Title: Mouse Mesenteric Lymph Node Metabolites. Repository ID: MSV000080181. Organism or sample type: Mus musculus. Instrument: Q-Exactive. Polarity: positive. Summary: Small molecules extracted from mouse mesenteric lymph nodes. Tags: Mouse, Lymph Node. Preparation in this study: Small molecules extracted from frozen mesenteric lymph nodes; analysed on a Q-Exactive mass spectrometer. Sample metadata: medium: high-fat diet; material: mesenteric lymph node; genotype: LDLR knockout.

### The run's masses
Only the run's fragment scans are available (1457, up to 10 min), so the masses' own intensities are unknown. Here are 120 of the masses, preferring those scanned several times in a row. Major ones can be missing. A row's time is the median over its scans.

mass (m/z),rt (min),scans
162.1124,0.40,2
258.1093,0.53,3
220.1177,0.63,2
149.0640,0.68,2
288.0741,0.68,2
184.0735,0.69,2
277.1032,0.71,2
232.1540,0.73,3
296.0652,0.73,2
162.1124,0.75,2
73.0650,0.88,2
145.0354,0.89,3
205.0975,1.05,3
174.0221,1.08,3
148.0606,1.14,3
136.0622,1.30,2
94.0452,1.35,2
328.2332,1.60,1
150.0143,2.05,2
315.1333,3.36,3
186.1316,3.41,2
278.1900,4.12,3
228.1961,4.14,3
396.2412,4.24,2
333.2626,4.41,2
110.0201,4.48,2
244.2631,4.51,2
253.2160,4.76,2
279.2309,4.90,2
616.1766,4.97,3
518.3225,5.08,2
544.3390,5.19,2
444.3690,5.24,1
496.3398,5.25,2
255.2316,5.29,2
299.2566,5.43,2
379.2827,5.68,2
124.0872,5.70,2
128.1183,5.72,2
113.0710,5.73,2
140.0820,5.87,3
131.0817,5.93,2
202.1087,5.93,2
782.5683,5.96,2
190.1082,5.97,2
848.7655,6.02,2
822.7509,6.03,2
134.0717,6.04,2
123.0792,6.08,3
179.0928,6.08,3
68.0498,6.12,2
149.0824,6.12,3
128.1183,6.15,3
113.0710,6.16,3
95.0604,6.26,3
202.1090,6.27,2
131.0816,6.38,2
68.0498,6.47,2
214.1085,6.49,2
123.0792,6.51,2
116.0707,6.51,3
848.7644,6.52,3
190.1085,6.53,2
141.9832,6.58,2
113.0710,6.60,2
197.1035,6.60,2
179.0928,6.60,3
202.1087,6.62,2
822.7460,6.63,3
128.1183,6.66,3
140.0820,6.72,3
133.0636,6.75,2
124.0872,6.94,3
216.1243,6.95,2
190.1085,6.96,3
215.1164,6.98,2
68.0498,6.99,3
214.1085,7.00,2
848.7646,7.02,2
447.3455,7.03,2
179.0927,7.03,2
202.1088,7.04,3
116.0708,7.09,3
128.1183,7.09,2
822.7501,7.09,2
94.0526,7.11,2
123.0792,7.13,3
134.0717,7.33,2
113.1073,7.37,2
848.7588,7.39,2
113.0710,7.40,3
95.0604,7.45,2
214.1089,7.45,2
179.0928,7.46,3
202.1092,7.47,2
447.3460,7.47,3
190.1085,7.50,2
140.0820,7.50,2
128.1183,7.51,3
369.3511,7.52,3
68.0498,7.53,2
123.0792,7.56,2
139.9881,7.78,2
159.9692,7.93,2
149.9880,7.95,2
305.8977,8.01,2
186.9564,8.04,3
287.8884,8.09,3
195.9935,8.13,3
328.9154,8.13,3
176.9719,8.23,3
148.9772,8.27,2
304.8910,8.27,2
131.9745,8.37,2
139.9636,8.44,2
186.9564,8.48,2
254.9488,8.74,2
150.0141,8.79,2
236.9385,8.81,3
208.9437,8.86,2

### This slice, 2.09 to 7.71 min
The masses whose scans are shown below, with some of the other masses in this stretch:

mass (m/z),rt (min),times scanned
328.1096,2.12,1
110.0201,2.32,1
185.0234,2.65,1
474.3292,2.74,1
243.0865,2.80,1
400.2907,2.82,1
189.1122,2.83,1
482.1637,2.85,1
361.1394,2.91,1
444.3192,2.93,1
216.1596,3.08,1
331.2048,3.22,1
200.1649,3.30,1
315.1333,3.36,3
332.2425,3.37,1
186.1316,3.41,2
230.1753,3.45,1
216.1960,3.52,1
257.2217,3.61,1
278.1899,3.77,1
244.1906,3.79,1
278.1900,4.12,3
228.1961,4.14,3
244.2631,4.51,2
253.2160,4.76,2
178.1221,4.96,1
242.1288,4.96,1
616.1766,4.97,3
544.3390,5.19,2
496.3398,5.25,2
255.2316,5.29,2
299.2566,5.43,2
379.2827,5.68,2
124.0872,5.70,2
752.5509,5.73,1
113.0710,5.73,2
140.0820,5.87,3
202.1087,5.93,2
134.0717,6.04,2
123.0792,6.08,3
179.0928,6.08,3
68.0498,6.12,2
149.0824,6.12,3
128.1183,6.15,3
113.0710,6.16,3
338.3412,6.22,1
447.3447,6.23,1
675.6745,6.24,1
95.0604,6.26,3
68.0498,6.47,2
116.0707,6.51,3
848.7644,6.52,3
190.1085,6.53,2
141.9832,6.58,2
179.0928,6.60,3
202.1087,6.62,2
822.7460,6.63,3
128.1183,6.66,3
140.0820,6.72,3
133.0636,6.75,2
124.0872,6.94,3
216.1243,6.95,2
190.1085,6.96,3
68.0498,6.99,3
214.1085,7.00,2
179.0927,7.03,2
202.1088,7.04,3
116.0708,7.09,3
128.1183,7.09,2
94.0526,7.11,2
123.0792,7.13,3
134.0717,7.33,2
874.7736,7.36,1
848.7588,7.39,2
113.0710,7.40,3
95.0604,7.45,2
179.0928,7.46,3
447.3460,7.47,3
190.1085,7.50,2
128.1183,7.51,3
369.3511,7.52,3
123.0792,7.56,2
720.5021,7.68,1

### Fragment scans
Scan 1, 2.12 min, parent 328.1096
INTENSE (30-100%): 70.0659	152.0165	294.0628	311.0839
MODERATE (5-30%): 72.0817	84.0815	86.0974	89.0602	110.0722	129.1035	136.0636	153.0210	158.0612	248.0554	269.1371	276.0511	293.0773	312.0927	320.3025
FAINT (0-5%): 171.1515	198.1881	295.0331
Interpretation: Mass differences fit NH3 to 311.0839. Tentative formulas, best first: C17H18N3O2S+ 0.51. Top candidate: [M+H]+ of C17H17N3O2S. Assuming C17H18N3O2S+: peaks explained: 311.0839 C17H15N2O2S+, 158.0612 C10H8NO+, 152.0165 C7H6NOS+, 110.0722 C5H8N3+, 86.0974 C5H12N+, 84.0815 C5H10N+, 72.0817 C4H10N+, 70.0659 C4H8N+.

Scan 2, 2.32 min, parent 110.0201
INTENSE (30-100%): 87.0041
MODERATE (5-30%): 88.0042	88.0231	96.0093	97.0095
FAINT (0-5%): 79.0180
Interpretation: Likely inorganic or metal-containing ion. This scan alone may not settle the call.

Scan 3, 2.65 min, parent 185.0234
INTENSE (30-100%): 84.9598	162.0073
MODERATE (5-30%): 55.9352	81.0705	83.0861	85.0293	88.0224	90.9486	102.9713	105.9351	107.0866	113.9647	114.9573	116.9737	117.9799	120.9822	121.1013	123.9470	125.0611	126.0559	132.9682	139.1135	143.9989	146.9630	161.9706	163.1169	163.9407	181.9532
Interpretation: Likely inorganic or metal-containing ion.

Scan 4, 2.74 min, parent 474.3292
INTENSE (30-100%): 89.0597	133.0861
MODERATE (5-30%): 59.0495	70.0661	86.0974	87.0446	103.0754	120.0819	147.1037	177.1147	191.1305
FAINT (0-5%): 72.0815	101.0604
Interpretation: C21H48NO10+; most likely C21H44O10 as [M+NH4]+. No structure assigned. Likely class: Organooxygen compounds.
Chance of each structure for C21H44O10 [M+NH4]+: CCOCCOCCOCCOCCOCCOCCOCCOCCOCCOC 12% | other 88%
Peak assignments: 59.0495 C3H7O+ | 87.0446 C4H7O2+ | 89.0597 C4H9O2+ | 101.0604 C5H9O2+ | 103.0754 C5H11O2+ | 133.0861 C6H13O3+ | 177.1147 C11H15NO+•

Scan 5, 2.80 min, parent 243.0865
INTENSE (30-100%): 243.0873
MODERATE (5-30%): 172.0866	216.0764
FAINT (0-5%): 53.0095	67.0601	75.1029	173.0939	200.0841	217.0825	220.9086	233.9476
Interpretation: [M+H]+, C12H10N4O2, Cc1cc2nc3[nH]c(=O)[nH]c(=O)c3nc2cc1C, lumichrome [level 2]. Belongs to Organoheterocyclic compounds / Pteridines and derivatives.
Peak assignments: 172.0866 C10H10N3+ | 216.0764 C11H10N3O2+ | 243.0873 precursor

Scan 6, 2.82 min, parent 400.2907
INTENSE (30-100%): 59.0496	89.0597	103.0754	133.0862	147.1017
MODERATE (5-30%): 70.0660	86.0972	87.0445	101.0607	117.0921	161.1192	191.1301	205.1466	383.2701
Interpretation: C18H42NO8+; most likely C18H38O8 as [M+NH4]+. No structure assigned. Likely class: Organooxygen compounds.
Peak assignments: 59.0496 C3H7O+ | 87.0445 C4H7O2+ | 89.0597 C4H9O2+ | 101.0607 C5H9O2+ | 103.0754 C5H11O2+ | 117.0921 C6H13O2+ | 133.0862 C6H13O3+ | 147.1017 C7H15O3+ | 161.1192 C11H15N+• | 205.1466 C13H19NO+•

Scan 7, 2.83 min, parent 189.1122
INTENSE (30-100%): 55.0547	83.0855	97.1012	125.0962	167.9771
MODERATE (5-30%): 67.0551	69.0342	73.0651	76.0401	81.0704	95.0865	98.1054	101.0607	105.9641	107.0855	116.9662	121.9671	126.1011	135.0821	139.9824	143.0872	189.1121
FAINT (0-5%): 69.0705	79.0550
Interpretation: C9H17O4+; most likely C9H16O4 as [M+H]+. No structure assigned. Likely class: Fatty Acyls.
Chance of each structure for C9H16O4 [M+H]+: Azelaic acid, O=C(O)CCCCCCCC(=O)O 48% | 3-ethylheptanedioic acid, CCC(CCCC(=O)O)CC(=O)O 3% | 3,4-dimethylheptanedioic acid, CC(CCC(=O)O)C(C)CC(=O)O 3% | other 46%
Peak assignments: 55.0547 C4H7+ | 67.0551 C5H7+ | 69.0342 C4H5O+ | 69.0705 C5H9+ | 73.0651 C4H9O+ | 79.0550 C6H7+ | 81.0704 C6H9+ | 83.0855 C6H11+ | 95.0865 C7H11+ | 97.1012 C7H13+ | 101.0607 C5H9O2+ | 107.0855 C8H11+ | 125.0962 C8H13O+ | 189.1121 precursor

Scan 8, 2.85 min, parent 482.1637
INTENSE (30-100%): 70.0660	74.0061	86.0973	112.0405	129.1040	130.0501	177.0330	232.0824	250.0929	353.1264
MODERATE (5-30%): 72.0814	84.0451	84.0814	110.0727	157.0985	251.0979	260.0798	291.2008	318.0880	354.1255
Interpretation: Small ions: 130.0501 C5H8NO3+, 112.0405 C5H6NO2+, 86.0973 C5H12N+, 84.0814 C5H10N+, 84.0451 C4H6NO+, 72.0814 C4H10N+, 70.0660 C4H8N+.

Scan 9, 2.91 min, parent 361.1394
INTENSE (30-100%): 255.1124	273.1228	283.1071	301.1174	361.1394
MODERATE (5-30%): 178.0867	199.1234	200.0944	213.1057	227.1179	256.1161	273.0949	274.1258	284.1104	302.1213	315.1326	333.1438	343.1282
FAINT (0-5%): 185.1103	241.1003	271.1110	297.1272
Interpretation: C18H21N2O6+; most likely C18H20N2O6 as [M+H]+. No structure assigned.
Chance of each structure for C18H20N2O6 [M+H]+: CC1=C(CCC(=O)O)C(=Cc2[nH]c(C=O)c(C)c2CCC(=O)O)NC1=O (in silico) 9% | Cc1c(-c2[nH]c(C=O)c(CCC(=O)O)c2C)[nH]c(C=O)c1CCC(=O)O (in silico) 3% | Cc1c(C=O)[nH]c(-c2[nH]c(C=O)c(C)c2CCC(=O)O)c1CCC(=O)O (in silico) 3% | other 85%
Peak assignments: 178.0867 C10H12NO2+ | 199.1234 C13H15N2+ | 227.1179 C14H15N2O+ | 255.1124 C15H15N2O2+ | 273.1228 C15H17N2O3+ | 283.1071 C16H15N2O3+ | 301.1174 C16H17N2O4+ | 315.1326 C17H19N2O4+ | 333.1438 C17H21N2O5+ | 343.1282 C18H19N2O5+ | 361.1394 precursor

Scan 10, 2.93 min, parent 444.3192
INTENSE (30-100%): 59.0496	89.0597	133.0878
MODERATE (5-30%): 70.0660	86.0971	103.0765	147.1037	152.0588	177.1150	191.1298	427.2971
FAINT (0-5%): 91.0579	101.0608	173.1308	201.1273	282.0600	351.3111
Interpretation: Composition C20H46NO9+; not identified further. Likely class: Organooxygen compounds.
Peak assignments: 59.0496 C3H7O+ | 89.0597 C4H9O2+ | 101.0608 C5H9O2+ | 103.0765 C5H11O2+ | 201.1273 C14H17O+

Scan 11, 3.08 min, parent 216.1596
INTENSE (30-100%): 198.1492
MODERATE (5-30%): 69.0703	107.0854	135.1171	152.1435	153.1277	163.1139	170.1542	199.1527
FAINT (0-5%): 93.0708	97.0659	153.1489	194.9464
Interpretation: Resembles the [M+H]+ spectrum of a known compound (CCCC(C)CC(CN)CC(=O)O, m/z 188.1645); the precursor differs by +CO. Formula C11H21NO3, [M+H]+. The scaffold is a hypothesis.
Peak assignments: 69.0703 C5H9+ | 93.0708 C7H9+ | 97.0659 C6H9O+ | 107.0854 C8H11+ | 135.1171 C10H15+ | 152.1435 C10H18N+ | 153.1277 C10H17O+ | 170.1542 C10H20NO+ | 198.1492 C11H20NO2+

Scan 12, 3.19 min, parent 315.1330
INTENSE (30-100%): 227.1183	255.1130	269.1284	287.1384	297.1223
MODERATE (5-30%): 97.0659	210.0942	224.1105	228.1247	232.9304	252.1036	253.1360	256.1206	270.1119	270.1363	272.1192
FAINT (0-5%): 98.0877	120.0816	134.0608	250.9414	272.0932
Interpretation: C17H19N2O4+; most likely C17H18N2O4 as [M+H]+. No structure assigned.
Chance of each structure for C17H18N2O4 [M+H]+: C=CC1=C(C)C(=O)NC1=Cc1[nH]c(C=O)c(CCC(=O)O)c1C 27% | C=CC1=C(C)C(=Cc2[nH]c(C=O)c(CCC(=O)O)c2C)NC1=O 6% | other 67%
Peak assignments: 97.0659 C6H9O+ | 120.0816 C8H10N+ | 134.0608 C8H8NO+ | 227.1183 C14H15N2O+ | 252.1036 C16H14NO2+ | 255.1130 C15H15N2O2+ | 256.1206 C15H16N2O2+• | 269.1284 C16H17N2O2+ | 270.1119 C16H16NO3+ | 272.0932 C15H14NO4+ | 287.1384 C16H19N2O3+ | 297.1223 C17H17N2O3+

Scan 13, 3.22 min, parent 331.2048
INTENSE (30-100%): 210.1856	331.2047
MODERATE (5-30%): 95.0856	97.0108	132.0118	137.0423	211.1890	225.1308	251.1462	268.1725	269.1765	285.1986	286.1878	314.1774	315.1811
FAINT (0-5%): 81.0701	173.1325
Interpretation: Composition C16H31N2O3S+; not identified further. Likely class: Carboxylic acids and derivatives.
Peak assignments: 81.0701 C6H9+ | 95.0856 C7H11+ | 97.0108 C5H5S+ | 132.0118 C4H6NO2S+ | 137.0423 C8H9S+ | 173.1325 C13H17+ | 210.1856 C13H24NO+ | 225.1308 C13H21OS+ | 251.1462 C15H23OS+ | 268.1725 C15H26NOS+ | 285.1986 C15H29N2OS+ | 314.1774 C16H28NO3S+ | 331.2047 precursor

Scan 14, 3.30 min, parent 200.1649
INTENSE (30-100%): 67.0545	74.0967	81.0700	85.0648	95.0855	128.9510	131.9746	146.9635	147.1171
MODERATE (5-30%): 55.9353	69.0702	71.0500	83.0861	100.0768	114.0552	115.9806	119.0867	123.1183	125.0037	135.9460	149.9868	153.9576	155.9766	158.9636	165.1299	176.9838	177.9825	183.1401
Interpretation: Composition C11H22NO2+; not identified further.
Chance of each structure for C11H21NO2 [M+H]+: 10-oxoundecanamide, CC(=O)CCCCCCCCC(N)=O 15% | 11-oxoundecanamide, NC(=O)CCCCCCCCCC=O 8% | other 77%
Peak assignments: 67.0545 C5H7+ | 69.0702 C5H9+ | 71.0500 C4H7O+ | 74.0967 C4H12N+ | 81.0700 C6H9+ | 83.0861 C6H11+ | 85.0648 C5H9O+ | 95.0855 C7H11+ | 100.0768 C5H10NO+ | 114.0552 C5H8NO2+ | 119.0867 C9H11+ | 147.1171 C11H15+

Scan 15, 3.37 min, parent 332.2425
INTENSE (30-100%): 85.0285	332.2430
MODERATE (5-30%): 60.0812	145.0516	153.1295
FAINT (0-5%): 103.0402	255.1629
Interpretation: CAR 10:0;O, C17H33NO5, [M+H]+; acylcarnitine by its class-specific fragments.
Peak assignments: 60.0812 C3H10N+ | 85.0285 C4H5O2+ | 103.0402 C4H7O3+ | 332.2430 precursor

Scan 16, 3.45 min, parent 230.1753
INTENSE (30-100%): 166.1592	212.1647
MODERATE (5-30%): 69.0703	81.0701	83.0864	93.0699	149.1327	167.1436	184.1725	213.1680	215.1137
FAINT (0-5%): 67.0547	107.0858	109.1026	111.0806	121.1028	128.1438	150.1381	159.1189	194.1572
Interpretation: C12H24NO3+; most likely C12H23NO3 as [M+H]+. No structure assigned. Likely class: Fatty Acyls.
Chance of each structure for C12H23NO3 [M+H]+: 12-amino-12-oxododecanoic acid, NC(=O)CCCCCCCCCCC(=O)O (in silico) 21% | other 79%
Peak assignments: 67.0547 C5H7+ | 69.0703 C5H9+ | 81.0701 C6H9+ | 83.0864 C6H11+ | 93.0699 C7H9+ | 107.0858 C8H11+ | 111.0806 C7H11O+ | 128.1438 C8H18N+ | 149.1327 C11H17+ | 166.1592 C11H20N+ | 167.1436 C11H19O+ | 212.1647 C12H22NO2+

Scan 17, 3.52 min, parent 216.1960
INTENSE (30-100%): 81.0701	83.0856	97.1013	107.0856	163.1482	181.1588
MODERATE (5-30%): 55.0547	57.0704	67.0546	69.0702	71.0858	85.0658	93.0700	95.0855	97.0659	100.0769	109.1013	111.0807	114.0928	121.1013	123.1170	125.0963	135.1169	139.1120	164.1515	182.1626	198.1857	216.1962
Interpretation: Composition C12H26NO2+; not identified further. Likely class: Fatty Acyls.
Peak assignments: 55.0547 C4H7+ | 57.0704 C4H9+ | 67.0546 C5H7+ | 69.0702 C5H9+ | 71.0858 C5H11+ | 81.0701 C6H9+ | 83.0856 C6H11+ | 85.0658 C5H9O+ | 93.0700 C7H9+ | 95.0855 C7H11+ | 97.0659 C6H9O+ | 97.1013 C7H13+ | 100.0769 C5H10NO+ | 107.0856 C8H11+ | 109.1013 C8H13+ | 111.0807 C7H11O+ | 121.1013 C9H13+ | 123.1170 C9H15+ | 135.1169 C10H15+ | 139.1120 C9H15O+ | 163.1482 C12H19+ | 181.1588 C12H21O+ | 198.1857 C12H24NO+ | 216.1962 precursor

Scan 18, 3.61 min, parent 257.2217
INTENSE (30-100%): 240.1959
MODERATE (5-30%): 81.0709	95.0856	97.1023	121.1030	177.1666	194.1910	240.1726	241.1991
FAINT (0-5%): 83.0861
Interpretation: C14H29N2O2+; most likely C14H28N2O2 as [M+H]+. No structure assigned. Likely class: Fatty Acyls.
Chance of each structure: tetradecanediamide, NC(=O)CCCCCCCCCCCCC(N)=O as [M+H]+ 44% | 13-cyanotridecanoic acid, N#CCCCCCCCCCCCCC(=O)O as [M+NH4]+ 7% | other 49%
Peak assignments: 81.0709 C6H9+ | 83.0861 C6H11+ | 95.0856 C7H11+ | 97.1023 C7H13+ | 194.1910 C13H24N+ | 240.1959 C14H26NO2+

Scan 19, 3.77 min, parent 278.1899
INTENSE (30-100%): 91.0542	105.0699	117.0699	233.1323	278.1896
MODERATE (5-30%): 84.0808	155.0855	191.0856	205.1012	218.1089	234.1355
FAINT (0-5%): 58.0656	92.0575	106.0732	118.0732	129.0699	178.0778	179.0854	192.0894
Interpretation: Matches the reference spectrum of Amitriptyline. Formula C20H23N, ion [M+H]+, structure c12ccccc1C(=CCCN(C)C)c1ccccc1CC2. Class: Benzenoids > Dibenzocycloheptenes.
Peak assignments: 58.0656 C3H8N+ dimethyliminium | 84.0808 C5H10N+ | 91.0542 C7H7+ benzyl/tropylium | 105.0699 C8H9+ | 117.0699 C9H9+ | 129.0699 C10H9+ | 155.0855 C12H11+ | 179.0854 C14H11+ | 191.0856 C15H11+ | 205.1012 C16H13+ | 218.1089 C17H14+• | 233.1323 C18H17+ | 278.1896 precursor

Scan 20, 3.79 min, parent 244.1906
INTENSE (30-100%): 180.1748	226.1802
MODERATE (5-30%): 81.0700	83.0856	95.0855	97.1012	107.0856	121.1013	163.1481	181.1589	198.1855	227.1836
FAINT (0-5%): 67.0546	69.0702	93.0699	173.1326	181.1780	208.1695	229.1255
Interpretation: C13H26NO3+; most likely C13H25NO3 as [M+H]+. No structure assigned. Likely class: Fatty Acyls.
Chance of each structure for C13H25NO3 [M+H]+: 13-amino-13-oxotridecanoic acid, NC(=O)CCCCCCCCCCCC(=O)O (in silico) 21% | other 79%
Peak assignments: 67.0546 C5H7+ | 69.0702 C5H9+ | 81.0700 C6H9+ | 83.0856 C6H11+ | 93.0699 C7H9+ | 95.0855 C7H11+ | 97.1012 C7H13+ | 107.0856 C8H11+ | 121.1013 C9H13+ | 163.1481 C12H19+ | 173.1326 C13H17+ | 180.1748 C12H22N+ | 181.1589 C12H21O+ | 198.1855 C12H24NO+ | 208.1695 C13H22NO+ | 226.1802 C13H24NO2+

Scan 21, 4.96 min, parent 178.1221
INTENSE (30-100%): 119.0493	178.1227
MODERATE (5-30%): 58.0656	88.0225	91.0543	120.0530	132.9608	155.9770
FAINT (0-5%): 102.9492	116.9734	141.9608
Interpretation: Composition C11H16NO+; not identified further. This scan alone may not settle the call.
Chance of each structure for C11H16NO [M]+: trimethyl(phenacyl)azanium, C[N+](C)(C)CC(=O)c1ccccc1 18% | (3-formylphenyl)methyl-trimethylazanium, C[N+](C)(C)Cc1cccc(C=O)c1 15% | (2-formylphenyl)methyl-trimethylazanium, C[N+](C)(C)Cc1ccccc1C=O 13% | (4-formylphenyl)methyl-trimethylazanium, C[N+](C)(C)Cc1ccc(C=O)cc1 3% | other 51%
Peak assignments: 58.0656 C3H8N+ | 91.0543 C7H7+ | 119.0493 C8H7O+ | 178.1227 precursor

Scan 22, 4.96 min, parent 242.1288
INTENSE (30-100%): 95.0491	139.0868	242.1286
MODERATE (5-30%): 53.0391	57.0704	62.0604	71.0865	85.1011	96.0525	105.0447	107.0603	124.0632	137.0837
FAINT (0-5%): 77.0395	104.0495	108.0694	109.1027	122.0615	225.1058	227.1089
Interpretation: C14H16N3O+; most likely C14H15N3O as [M+H]+. No structure assigned.
Peak assignments: 53.0391 C4H5+ | 57.0704 C4H9+ | 62.0604 C2H8NO+ | 71.0865 C5H11+ | 77.0395 C6H5+ | 95.0491 C6H7O+ | 104.0495 C7H6N+ | 105.0447 C6H5N2+ | 107.0603 C6H7N2+ | 139.0868 C7H11N2O+ | 242.1286 precursor

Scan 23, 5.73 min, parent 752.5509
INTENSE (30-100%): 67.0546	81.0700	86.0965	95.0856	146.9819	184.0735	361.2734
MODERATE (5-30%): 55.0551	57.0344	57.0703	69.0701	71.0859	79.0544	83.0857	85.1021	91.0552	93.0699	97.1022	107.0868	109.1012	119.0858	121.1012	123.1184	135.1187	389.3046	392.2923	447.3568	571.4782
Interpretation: Small ions: 121.1012 C9H13+, 119.0858 C9H11+, 109.1012 C8H13+, 97.1022 C7H13+, 95.0856 C7H11+, 93.0699 C7H9+, 91.0552 C7H7+, 86.0965 C5H12N+, 85.1021 C6H13+, 83.0857 C6H11+, 81.0700 C6H9+, 79.0544 C6H7+, 71.0859 C5H11+, 69.0701 C5H9+, 67.0546 C5H7+, 57.0703 C4H9+, 57.0344 C3H5O+, 55.0551 C4H7+.

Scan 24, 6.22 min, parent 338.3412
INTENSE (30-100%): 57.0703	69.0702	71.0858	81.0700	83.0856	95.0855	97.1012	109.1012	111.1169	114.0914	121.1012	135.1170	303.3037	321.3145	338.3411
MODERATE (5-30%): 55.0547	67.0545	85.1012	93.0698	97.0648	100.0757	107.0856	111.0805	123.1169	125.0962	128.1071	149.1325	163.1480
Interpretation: C22H43NO, seen as [M+H]+: FA 22:1 amide. Belongs to fatty acid amide.
Peak assignments: 55.0547 C4H7+ | 57.0703 C4H9+ | 67.0545 C5H7+ | 69.0702 C5H9+ | 71.0858 C5H11+ | 81.0700 C6H9+ | 83.0856 C6H11+ | 85.1012 C6H13+ | 93.0698 C7H9+ | 95.0855 C7H11+ | 97.0648 C6H9O+ | 97.1012 C7H13+ | 100.0757 C5H10NO+ | 107.0856 C8H11+ | 109.1012 C8H13+ | 111.0805 C7H11O+ | 111.1169 C8H15+ | 114.0914 C6H12NO+ | 121.1012 C9H13+ | 123.1169 C9H15+ | 125.0962 C8H13O+ | 128.1071 C7H14NO+ | 135.1170 C10H15+ | 149.1325 C11H17+ | 163.1480 C12H19+ | 303.3037 C22H39+ | 321.3145 C22H41O+ | 338.3411 precursor

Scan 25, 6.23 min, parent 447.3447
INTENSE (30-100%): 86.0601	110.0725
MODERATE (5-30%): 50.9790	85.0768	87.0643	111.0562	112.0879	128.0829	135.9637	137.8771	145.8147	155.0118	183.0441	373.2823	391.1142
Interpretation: Small ions: 111.0562 C5H7N2O+, 86.0601 C4H8NO+, 85.0768 C4H9N2+. Tentative formulas, best first: C23H47N2O6+ 0.10.

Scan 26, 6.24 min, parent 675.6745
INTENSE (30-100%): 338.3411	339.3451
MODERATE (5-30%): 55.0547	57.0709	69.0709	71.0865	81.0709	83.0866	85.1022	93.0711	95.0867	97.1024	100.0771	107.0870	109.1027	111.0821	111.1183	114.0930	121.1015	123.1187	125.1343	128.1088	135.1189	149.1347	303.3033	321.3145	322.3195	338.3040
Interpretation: Appears at about the same time as scan 24, and together they fit one molecule, C22H43NO, as [M+H]+ there and [2M+H]+ here. Tentatively the lipid FA 22:1 amide (C22H43NO, [2M+H]+). Another ion of the same compound would help confirm this.
Peak assignments: 55.0547 C4H7+ | 57.0709 C4H9+ | 69.0709 C5H9+ | 71.0865 C5H11+ | 81.0709 C6H9+ | 83.0866 C6H11+ | 85.1022 C6H13+ | 93.0711 C7H9+ | 95.0867 C7H11+ | 121.1015 C9H13+ | 303.3033 C22H39+ | 321.3145 C22H41O+ | 338.3040 C21H40NO2+ | 338.3411 C22H44NO+

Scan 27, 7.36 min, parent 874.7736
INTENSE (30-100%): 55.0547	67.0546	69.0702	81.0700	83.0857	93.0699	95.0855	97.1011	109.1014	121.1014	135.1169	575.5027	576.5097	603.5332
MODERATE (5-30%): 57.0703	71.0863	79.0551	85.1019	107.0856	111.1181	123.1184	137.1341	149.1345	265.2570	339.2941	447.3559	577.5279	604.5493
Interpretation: Small ions: 135.1169 C10H15+, 121.1014 C9H13+, 109.1014 C8H13+, 107.0856 C8H11+, 97.1011 C7H13+, 95.0855 C7H11+, 93.0699 C7H9+, 85.1019 C6H13+, 83.0857 C6H11+, 81.0700 C6H9+, 79.0551 C6H7+, 71.0863 C5H11+, 69.0702 C5H9+, 67.0546 C5H7+, 57.0703 C4H9+, 55.0547 C4H7+.

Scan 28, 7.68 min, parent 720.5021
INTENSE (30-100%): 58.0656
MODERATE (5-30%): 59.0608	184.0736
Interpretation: Small ions: 59.0608 C2H7N2+, 58.0656 C3H8N+.

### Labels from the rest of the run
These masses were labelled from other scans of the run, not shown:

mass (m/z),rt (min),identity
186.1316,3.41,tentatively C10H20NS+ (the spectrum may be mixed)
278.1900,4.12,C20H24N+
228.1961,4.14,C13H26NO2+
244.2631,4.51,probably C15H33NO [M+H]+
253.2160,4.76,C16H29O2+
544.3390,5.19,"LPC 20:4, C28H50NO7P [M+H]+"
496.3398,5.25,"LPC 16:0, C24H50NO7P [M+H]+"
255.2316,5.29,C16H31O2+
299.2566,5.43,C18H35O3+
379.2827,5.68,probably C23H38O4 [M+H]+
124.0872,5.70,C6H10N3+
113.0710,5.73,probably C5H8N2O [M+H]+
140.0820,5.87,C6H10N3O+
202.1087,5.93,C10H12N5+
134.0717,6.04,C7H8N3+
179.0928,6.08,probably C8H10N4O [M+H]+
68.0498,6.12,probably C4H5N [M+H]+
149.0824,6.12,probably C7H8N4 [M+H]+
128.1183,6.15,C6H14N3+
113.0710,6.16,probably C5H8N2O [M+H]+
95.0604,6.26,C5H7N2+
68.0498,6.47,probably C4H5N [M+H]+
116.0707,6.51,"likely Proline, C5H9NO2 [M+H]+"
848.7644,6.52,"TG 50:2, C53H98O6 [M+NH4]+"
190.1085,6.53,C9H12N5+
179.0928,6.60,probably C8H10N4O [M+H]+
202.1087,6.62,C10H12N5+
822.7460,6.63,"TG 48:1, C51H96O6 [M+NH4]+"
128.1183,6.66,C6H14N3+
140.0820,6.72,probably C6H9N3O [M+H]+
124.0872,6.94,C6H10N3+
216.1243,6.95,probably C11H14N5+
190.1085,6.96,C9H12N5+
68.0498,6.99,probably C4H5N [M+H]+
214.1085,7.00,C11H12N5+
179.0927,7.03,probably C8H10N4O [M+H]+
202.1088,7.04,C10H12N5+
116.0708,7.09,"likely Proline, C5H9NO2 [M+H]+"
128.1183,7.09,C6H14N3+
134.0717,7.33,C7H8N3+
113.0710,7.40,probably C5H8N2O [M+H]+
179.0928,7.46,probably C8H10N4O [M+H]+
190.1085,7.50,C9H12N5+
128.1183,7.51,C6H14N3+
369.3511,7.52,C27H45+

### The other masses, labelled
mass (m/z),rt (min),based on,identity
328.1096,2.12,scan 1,no label
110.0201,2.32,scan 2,probably an inorganic or metal-containing ion
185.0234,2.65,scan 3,probably an inorganic or metal-containing ion
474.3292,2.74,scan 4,probably C21H44O10 [M+NH4]+
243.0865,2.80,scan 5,"putatively lumichrome, C12H10N4O2 [M+H]+"
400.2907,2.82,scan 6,probably C18H38O8 [M+NH4]+
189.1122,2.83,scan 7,probably C9H16O4 [M+H]+
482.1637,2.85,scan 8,no label
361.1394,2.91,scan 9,probably C18H20N2O6 [M+H]+
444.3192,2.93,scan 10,C20H46NO9+
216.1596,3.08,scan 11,probably C11H21NO3 [M+H]+
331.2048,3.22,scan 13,C16H31N2O3S+
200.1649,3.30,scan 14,C11H22NO2+
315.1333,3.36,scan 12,probably C17H18N2O4 [M+H]+
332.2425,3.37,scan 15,"CAR 10:0;O, C17H33NO5 [M+H]+"
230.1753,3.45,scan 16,probably C12H23NO3 [M+H]+
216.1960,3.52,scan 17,C12H26NO2+
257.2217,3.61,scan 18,probably C14H28N2O2 [M+H]+
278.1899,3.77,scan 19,"putatively Amitriptyline, C20H23N [M+H]+"
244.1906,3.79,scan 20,probably C13H25NO3 [M+H]+
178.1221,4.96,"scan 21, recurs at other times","probably C11H16NO+ (perhaps background, or a peak's tail)"
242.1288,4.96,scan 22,probably C14H15N3O [M+H]+
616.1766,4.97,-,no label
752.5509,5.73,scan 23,no label
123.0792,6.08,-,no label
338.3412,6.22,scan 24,"putatively FA 22:1 amide, C22H43NO [M+H]+, usually a lab contaminant"
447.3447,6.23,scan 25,no label
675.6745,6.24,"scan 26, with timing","probably [2M+H]+ of the molecule that gives 338.3412 (putatively FA 22:1 amide), usually a lab contaminant"
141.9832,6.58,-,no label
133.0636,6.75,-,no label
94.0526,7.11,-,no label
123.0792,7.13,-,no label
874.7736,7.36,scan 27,no label
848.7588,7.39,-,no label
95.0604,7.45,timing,probably [M+H-H2O]+ of the molecule that gives 113.0710 (C5H8N2O)
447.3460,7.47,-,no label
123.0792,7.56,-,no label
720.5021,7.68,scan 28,no label

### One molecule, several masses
- At 6.22 min, 2 masses probably come from one molecule, putatively FA 22:1 amide (C22H43NO), usually a lab contaminant: 338.3412 [M+H]+ and 675.6745 [2M+H]+.
- At 7.40 min, 2 masses probably come from one molecule, C5H8N2O: 113.0710 [M+H]+ and 95.0604 [M+H-H2O]+.